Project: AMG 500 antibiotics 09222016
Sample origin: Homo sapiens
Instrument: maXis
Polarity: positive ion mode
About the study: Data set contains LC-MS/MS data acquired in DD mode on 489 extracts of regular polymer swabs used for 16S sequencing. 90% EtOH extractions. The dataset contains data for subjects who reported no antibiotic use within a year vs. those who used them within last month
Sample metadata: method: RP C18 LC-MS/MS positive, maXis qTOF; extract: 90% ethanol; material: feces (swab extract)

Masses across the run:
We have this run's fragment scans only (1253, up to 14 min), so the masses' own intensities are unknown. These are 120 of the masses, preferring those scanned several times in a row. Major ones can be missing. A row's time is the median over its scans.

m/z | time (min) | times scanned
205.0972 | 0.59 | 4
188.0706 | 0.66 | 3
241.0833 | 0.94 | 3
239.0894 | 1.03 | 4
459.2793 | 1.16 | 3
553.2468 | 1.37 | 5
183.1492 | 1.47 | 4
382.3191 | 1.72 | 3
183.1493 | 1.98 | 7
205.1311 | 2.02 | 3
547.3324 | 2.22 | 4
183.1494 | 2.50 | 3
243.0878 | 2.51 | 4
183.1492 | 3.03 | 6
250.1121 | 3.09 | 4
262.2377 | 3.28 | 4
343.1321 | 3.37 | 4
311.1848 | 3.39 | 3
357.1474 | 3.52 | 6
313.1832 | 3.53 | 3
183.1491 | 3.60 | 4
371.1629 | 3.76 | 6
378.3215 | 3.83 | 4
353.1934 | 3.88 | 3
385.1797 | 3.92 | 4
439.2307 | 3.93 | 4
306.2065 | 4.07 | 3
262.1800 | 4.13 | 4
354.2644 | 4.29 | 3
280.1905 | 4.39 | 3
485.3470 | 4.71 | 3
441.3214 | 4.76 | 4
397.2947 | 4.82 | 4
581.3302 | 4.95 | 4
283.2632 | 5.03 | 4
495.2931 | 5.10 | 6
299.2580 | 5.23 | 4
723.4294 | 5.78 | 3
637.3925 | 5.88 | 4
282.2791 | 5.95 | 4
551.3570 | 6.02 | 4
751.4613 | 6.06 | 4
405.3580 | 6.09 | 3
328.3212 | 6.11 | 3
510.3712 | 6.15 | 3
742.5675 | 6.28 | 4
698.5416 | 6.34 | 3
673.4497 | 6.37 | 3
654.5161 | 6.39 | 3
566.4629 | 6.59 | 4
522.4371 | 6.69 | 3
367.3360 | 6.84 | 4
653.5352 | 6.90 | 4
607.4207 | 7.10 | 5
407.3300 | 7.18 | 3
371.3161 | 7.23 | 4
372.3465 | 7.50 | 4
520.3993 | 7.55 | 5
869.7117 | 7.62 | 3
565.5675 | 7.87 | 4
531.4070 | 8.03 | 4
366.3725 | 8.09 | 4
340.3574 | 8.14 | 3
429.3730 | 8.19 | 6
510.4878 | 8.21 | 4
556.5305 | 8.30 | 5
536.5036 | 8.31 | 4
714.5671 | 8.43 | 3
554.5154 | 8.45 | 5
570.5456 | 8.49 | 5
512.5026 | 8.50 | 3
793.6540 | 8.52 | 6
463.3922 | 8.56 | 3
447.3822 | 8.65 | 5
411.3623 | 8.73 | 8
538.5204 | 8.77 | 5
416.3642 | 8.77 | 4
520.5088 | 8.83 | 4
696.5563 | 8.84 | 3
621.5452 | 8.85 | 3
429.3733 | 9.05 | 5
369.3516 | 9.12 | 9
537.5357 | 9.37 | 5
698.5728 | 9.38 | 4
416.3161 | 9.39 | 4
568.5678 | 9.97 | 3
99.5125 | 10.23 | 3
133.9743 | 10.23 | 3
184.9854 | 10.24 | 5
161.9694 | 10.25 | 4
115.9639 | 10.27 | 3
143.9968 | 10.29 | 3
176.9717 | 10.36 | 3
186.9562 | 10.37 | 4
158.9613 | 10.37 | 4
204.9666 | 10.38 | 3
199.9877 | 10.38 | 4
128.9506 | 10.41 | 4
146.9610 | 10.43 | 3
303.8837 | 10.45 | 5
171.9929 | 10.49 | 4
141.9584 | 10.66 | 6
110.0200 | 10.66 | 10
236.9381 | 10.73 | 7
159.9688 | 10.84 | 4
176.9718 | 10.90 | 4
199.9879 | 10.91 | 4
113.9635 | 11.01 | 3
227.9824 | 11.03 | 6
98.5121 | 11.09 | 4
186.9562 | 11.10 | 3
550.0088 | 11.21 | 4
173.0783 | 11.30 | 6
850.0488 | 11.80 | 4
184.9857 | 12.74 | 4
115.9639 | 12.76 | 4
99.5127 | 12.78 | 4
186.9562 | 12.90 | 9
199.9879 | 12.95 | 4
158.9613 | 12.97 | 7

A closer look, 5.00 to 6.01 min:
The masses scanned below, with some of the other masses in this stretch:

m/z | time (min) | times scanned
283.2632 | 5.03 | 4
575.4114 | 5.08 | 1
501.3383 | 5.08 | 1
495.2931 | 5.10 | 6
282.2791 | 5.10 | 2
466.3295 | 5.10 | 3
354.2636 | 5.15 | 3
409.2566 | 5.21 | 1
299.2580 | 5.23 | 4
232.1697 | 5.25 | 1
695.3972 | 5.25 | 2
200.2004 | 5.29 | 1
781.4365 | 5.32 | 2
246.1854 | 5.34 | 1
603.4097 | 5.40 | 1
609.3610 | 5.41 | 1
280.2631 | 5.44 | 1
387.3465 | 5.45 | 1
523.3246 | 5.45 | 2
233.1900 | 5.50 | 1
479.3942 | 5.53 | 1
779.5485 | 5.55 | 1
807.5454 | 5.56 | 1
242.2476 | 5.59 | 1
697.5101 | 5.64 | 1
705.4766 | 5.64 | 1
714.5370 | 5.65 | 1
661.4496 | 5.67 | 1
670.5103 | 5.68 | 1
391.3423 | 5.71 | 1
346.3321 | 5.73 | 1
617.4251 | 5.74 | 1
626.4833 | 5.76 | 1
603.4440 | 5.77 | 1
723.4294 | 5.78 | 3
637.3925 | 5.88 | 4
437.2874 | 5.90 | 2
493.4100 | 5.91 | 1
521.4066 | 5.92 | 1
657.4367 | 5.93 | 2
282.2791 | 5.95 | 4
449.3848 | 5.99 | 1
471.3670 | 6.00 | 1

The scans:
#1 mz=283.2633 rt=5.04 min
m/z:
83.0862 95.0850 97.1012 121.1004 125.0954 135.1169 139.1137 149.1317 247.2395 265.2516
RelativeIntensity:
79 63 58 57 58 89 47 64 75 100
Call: The ion is C18H35O2+.
Peaks: 265.2516 = C18H33O+ (H2O lost) | 149.1317 = C11H17+ | 135.1169 = C10H15+ | 125.0954 = C8H13O+ | 121.1004 = C9H13+ | 97.1012 = C7H13+ | 95.0850 = C7H11+ | 83.0862 = C6H11+

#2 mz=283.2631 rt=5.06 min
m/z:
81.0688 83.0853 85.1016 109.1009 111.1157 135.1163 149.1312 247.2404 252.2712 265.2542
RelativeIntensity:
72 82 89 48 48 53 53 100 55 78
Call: The ion is C18H35O2+.
Peaks: 247.2404 = C18H31+ (2 H2O lost) | 149.1312 = C11H17+ | 135.1163 = C10H15+ | 111.1157 = C8H15+ | 109.1009 = C8H13+ | 85.1016 = C6H13+ | 83.0853 = C6H11+ | 81.0688 = C6H9+

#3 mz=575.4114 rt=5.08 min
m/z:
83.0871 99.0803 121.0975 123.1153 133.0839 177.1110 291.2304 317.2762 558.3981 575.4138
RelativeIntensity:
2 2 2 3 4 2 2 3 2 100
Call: Ion formula probably C29H60NaO9+. This ion alone may not settle the call.

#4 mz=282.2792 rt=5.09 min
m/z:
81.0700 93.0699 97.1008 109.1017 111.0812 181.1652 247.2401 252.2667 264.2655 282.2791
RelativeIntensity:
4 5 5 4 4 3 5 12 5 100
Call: The ion is C18H36NO+.

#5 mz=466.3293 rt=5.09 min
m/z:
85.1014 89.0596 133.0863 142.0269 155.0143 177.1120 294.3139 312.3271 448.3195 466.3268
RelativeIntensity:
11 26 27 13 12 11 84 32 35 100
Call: Likely formula C23H48NO6P ([M+H]+, ion C23H49NO6P+). Likely class: Glycerophospholipids.
Peaks: 466.3268 = C23H49NO6P+ (precursor) | 448.3195 = C23H47NO5P+ (H2O lost) | 294.3139 = C20H40N+ | 142.0269 = C2H9NO4P+ | 85.1014 = C6H13+

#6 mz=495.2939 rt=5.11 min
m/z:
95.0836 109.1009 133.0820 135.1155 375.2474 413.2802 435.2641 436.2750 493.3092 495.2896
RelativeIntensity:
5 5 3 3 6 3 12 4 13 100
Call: Ion formula probably C25H44NaO8+. This scan alone may not settle the call.

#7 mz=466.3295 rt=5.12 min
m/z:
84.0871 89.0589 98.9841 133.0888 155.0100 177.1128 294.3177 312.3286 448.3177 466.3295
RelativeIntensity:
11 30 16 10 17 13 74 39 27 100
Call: The ion is C23H49NO6P+.

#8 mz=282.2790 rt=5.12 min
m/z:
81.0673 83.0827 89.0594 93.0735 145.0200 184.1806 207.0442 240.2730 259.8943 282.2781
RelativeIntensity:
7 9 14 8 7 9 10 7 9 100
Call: Likely formula C18H35NO ([M+H]+, ion C18H36NO+).

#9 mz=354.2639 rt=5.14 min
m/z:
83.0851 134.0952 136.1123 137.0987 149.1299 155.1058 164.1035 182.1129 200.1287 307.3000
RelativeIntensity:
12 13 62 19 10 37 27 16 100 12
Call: Likely formula C20H35NO4 ([M+H]+, ion C20H36NO4+).
Peaks: 200.1287 = C10H18NO3+ | 155.1058 = C9H15O2+ | 136.1123 = C9H14N+ | 134.0952 = C9H12N+ | 83.0851 = C6H11+

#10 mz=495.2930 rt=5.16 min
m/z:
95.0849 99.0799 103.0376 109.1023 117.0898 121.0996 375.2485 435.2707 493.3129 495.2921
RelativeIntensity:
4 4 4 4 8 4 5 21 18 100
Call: Ion formula probably C25H44NaO8+.
Peaks: 495.2921 = C25H44NaO8+ (precursor) | 435.2707 = C23H40NaO6+ (C2H4O2 lost) | 375.2485 = C21H36NaO4+ | 117.0898 = C6H13O2+ | 99.0799 = C6H11O+ | 95.0849 = C7H11+

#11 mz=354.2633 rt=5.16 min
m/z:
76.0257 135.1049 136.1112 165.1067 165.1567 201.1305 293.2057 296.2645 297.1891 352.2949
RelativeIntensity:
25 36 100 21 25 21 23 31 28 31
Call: The ion is C20H36NO4+. Much of the strong signal is not assigned to this ion.

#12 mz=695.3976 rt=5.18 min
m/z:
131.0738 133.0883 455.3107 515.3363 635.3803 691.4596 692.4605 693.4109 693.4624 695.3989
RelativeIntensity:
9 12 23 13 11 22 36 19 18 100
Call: Not annotated.

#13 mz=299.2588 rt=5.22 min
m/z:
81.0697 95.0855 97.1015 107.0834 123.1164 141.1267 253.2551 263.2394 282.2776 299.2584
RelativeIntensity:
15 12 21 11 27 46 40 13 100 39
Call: The ion is C18H35O3+. This scan alone may not settle the call.

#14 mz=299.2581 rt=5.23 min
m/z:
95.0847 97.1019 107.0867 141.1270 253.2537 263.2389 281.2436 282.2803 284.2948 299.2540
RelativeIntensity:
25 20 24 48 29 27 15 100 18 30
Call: The ion is C18H35O3+.

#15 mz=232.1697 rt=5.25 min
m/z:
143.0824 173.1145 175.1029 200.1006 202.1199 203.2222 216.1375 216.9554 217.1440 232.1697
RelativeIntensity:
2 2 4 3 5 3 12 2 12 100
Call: Ion formula probably C15H22NO+.

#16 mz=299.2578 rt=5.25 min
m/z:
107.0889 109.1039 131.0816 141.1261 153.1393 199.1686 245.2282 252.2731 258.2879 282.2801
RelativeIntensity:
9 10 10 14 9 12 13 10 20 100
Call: The ion is C18H35O3+. This scan alone may not settle the call. Much of the strong signal is not assigned to this ion.

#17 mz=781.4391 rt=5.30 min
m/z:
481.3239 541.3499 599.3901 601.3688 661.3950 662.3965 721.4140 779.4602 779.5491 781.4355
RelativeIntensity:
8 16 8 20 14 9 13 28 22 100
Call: Losses from the precursor: C2H4O2 to 721.4140.

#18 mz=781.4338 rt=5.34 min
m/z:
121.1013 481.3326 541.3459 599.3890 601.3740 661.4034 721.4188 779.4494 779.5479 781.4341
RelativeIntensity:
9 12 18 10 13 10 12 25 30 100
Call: Fragments with one fitting formula: 121.1013 C9H13+.

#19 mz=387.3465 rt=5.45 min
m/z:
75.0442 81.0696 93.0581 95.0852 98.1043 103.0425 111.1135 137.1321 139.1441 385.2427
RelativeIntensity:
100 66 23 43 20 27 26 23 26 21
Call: Ion formula probably C23H47O4+. Much of the strong signal is not assigned to this ion.

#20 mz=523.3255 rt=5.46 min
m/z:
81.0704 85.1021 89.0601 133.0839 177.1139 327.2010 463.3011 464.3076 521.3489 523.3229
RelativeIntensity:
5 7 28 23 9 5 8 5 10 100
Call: Fragments with one fitting formula: 89.0601 C4H9O2+, 81.0704 C6H9+. Often a marker: 89.0601 (polyethylene glycol unit); isomers are possible.

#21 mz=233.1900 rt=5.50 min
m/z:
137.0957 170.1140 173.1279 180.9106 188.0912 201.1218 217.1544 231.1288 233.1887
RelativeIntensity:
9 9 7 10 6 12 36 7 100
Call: The ion is C16H25O+. This scan alone may not settle the call.

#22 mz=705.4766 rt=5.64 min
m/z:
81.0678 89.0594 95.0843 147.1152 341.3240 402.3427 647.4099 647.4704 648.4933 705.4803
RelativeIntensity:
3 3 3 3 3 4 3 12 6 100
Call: Fragments with one fitting formula: 89.0594 C4H9O2+. Often a marker: 89.0594 (polyethylene glycol unit); isomers are possible.

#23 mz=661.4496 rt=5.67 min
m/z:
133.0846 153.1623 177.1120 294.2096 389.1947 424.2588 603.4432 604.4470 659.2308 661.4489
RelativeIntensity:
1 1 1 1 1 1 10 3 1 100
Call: No confident match or formula.

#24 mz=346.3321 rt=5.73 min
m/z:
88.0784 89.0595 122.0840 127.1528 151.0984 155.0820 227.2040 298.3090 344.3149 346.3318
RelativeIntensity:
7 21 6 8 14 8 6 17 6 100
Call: Ion formula probably C20H44NO3+.

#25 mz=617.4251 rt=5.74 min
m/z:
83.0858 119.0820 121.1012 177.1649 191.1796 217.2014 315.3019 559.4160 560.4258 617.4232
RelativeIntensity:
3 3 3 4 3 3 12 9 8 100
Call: Fragments with one fitting formula: 121.1012 C9H13+, 83.0858 C6H11+.

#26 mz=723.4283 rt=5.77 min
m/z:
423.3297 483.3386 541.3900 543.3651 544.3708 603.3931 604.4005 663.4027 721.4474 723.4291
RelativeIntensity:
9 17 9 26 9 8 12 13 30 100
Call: Ion formula probably C39H63O12+. This scan alone may not settle the call.

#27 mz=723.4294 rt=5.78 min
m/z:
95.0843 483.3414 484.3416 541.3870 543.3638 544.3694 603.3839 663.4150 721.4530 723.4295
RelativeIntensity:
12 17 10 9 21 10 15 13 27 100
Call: Ion formula probably C39H63O12+. This scan alone may not settle the call.

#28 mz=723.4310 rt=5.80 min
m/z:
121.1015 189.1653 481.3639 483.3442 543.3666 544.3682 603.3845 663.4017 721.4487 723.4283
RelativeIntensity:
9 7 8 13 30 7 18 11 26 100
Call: Ion formula probably C39H63O12+.
Peaks: 723.4283 = C39H63O12+ (precursor) | 603.3845 = C35H55O8+ | 543.3666 = C33H51O6+ | 483.3442 = C31H47O4+ | 481.3639 = C32H49O3+ | 121.1015 = C9H13+

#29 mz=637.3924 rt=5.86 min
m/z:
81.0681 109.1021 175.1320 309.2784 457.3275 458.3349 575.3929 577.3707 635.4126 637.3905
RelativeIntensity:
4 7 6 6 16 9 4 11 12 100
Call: Ion formula probably C33H58NaO10+.
Peaks: 637.3905 = C33H58NaO10+ (precursor) | 577.3707 = C31H54NaO8+ (C2H4O2 lost) | 575.3929 = C32H56NaO7+ (CH2O3 lost) | 458.3349 = C27H47NaO4+• | 457.3275 = C27H46NaO4+ | 309.2784 = C20H37O2+ | 175.1320 = C9H19O3+

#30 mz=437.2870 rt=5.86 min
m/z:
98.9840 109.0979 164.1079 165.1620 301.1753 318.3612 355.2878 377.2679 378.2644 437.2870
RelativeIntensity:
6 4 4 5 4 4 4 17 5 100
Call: Ion formula probably C23H42NaO6+.

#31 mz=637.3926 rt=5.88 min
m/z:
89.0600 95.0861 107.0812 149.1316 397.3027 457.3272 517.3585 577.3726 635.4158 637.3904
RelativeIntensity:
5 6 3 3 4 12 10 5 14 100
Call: Losses from the precursor: C2H4O2 to 577.3726, C6H12O6 to 457.3272. Fragments with one fitting formula: 149.1316 C11H17+, 107.0812 C3H11N2O2+, 95.0861 C7H11+, 89.0600 C4H9O2+. Often a marker: 89.0600 (polyethylene glycol unit); isomers are possible.

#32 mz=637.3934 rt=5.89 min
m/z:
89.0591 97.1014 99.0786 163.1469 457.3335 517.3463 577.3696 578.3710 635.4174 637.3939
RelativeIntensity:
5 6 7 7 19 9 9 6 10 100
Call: Losses from the precursor: C2H4O2 to 577.3696. Fragments with one fitting formula: 163.1469 C12H19+, 97.1014 C7H13+, 89.0591 C4H9O2+. Often a marker: 89.0591 (polyethylene glycol unit); isomers are possible.

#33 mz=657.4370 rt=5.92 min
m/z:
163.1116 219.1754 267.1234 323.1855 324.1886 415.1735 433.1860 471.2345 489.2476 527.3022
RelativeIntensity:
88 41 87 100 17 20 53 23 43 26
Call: Tentatively CC(C)(C)c1cc(CCC(=O)OCC(CO)(CO)COC(=O)CCc2cc(C(C)(C)C)c(O)c(C(C)(C)C)c2)cc(C(C)(C)C)c1O (C39H60O8, [M+H]+).
Peaks: 489.2476 = C27H37O8+ | 471.2345 = C27H35O7+ | 433.1860 = C23H29O8+ | 415.1735 = C23H27O7+ | 323.1855 = C18H27O5+ | 267.1234 = C14H19O5+ | 163.1116 = C11H15O+
Candidates for C39H60O8 [M+H]+, with the chance of each: CC(C)(C)c1cc(CCC(=O)OCC(CO)(CO)COC(=O)CCc2cc(C(C)(C)C)c(O)c(C(C)(C)C)c2)cc(C(C)(C)C)c1O 0.62 | CC(C)(C)c1cc(CCC(=O)OCC(C)(COC(=O)CCc2cc(C(C)(C)C)c(O)c(C(C)(C)C)c2)C(O)O)cc(C(C)(C)C)c1O 0.07 | not listed 0.31

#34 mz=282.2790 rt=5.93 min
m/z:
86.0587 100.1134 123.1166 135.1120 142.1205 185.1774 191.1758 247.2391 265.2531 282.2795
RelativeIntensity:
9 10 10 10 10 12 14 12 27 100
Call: Likely formula C18H35NO ([M+H]+, ion C18H36NO+).

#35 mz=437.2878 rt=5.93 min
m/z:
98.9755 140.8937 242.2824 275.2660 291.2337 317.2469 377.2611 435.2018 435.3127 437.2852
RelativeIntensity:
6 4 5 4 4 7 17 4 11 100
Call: Ion formula probably C23H42NaO6+. This scan alone may not settle the call.

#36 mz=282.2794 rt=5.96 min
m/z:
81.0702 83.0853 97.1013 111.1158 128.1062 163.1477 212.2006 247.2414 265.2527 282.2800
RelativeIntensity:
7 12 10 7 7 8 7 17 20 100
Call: A weak lead: FA 18:1 amide, C18H35NO, [M+H]+.
Peaks: 282.2800 = C18H36NO+ (precursor) | 265.2527 = C18H33O+ (NH3 lost) | 247.2414 = C18H31+ (H2O + NH3 lost) | 212.2006 = C13H26NO+ (C5H10 lost) | 128.1062 = C7H14NO+ | 111.1158 = C8H15+ | 97.1013 = C7H13+ | 83.0853 = C6H11+ | 81.0702 = C6H9+

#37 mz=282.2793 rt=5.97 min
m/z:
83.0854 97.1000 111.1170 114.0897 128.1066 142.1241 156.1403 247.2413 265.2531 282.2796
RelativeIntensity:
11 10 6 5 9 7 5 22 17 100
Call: Likely formula C18H35NO ([M+H]+, ion C18H36NO+).
Peaks: 282.2796 = C18H36NO+ (precursor) | 265.2531 = C18H33O+ (NH3 lost) | 247.2413 = C18H31+ (H2O + NH3 lost) | 128.1066 = C7H14NO+ | 111.1170 = C8H15+ | 97.1000 = C7H13+ | 83.0854 = C6H11+

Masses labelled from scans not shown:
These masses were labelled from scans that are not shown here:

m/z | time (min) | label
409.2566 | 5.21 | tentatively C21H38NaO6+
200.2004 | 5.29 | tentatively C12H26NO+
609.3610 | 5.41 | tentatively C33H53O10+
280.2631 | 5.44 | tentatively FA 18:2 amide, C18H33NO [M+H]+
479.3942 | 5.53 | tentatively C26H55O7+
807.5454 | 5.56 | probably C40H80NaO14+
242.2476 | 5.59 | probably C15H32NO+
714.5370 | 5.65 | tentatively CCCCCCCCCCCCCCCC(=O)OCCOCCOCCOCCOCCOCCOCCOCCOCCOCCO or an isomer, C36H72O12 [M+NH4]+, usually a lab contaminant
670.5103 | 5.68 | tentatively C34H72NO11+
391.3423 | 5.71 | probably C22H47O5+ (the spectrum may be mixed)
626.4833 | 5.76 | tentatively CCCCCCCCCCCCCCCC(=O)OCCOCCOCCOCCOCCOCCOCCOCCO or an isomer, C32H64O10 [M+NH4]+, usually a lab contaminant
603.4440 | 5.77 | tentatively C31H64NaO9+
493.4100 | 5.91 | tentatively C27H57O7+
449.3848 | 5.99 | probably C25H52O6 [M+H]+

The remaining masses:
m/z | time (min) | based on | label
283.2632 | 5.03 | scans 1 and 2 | C18H35O2+
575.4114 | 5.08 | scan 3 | tentatively C29H60NaO9+
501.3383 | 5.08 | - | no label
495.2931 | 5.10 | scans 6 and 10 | tentatively C25H44NaO8+
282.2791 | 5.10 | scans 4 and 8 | probably C18H35NO [M+H]+
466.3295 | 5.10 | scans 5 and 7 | probably C23H48NO6P [M+H]+
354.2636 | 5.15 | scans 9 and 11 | probably C20H35NO4 [M+H]+
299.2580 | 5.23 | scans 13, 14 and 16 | probably C18H35O3+
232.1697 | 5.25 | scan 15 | tentatively C15H22NO+
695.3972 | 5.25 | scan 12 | no label
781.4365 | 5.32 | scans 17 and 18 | no label
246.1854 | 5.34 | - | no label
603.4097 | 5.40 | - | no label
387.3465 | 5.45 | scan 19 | tentatively C23H47O4+ (the spectrum may be mixed)
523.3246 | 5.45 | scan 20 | no label
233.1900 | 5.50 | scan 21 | probably C16H25O+
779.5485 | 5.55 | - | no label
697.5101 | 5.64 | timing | probably [M+H]+ of the molecule that gives 714.5370 (C36H72O12), usually a lab contaminant
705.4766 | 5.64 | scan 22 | no label
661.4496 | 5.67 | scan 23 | no label
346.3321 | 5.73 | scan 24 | tentatively C20H44NO3+
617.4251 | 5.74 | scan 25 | no label
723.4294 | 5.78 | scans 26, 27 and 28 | tentatively C39H63O12+
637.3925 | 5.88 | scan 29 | tentatively C33H58NaO10+
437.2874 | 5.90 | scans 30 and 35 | tentatively C23H42NaO6+
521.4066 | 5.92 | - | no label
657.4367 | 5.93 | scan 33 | tentatively CC(C)(C)c1cc(CCC(=O)OCC(CO)(CO)COC(=O)CCc2cc(C(C)(C)C)c(O)c(C(C)(C)C)c2)cc(C(C)(C)C)c1O, C39H60O8 [M+H]+, usually a lab contaminant
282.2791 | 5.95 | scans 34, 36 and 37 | tentatively FA 18:1 amide, C18H35NO [M+H]+, usually a lab contaminant
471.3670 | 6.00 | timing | probably [M+Na]+ of the molecule that gives 449.3848 (C25H52O6)

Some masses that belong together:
- At 5.65 min, 2 masses probably come from one molecule, tentatively CCCCCCCCCCCCCCCC(=O)OCCOCCOCCOCCOCCOCCOCCOCCOCCOCCO or an isomer (C36H72O12), usually a lab contaminant: 714.5370 [M+NH4]+ and 697.5101 [M+H]+.
- At 5.99 min, 2 masses probably come from one molecule, C25H52O6: 449.3848 [M+H]+ and 471.3670 [M+Na]+.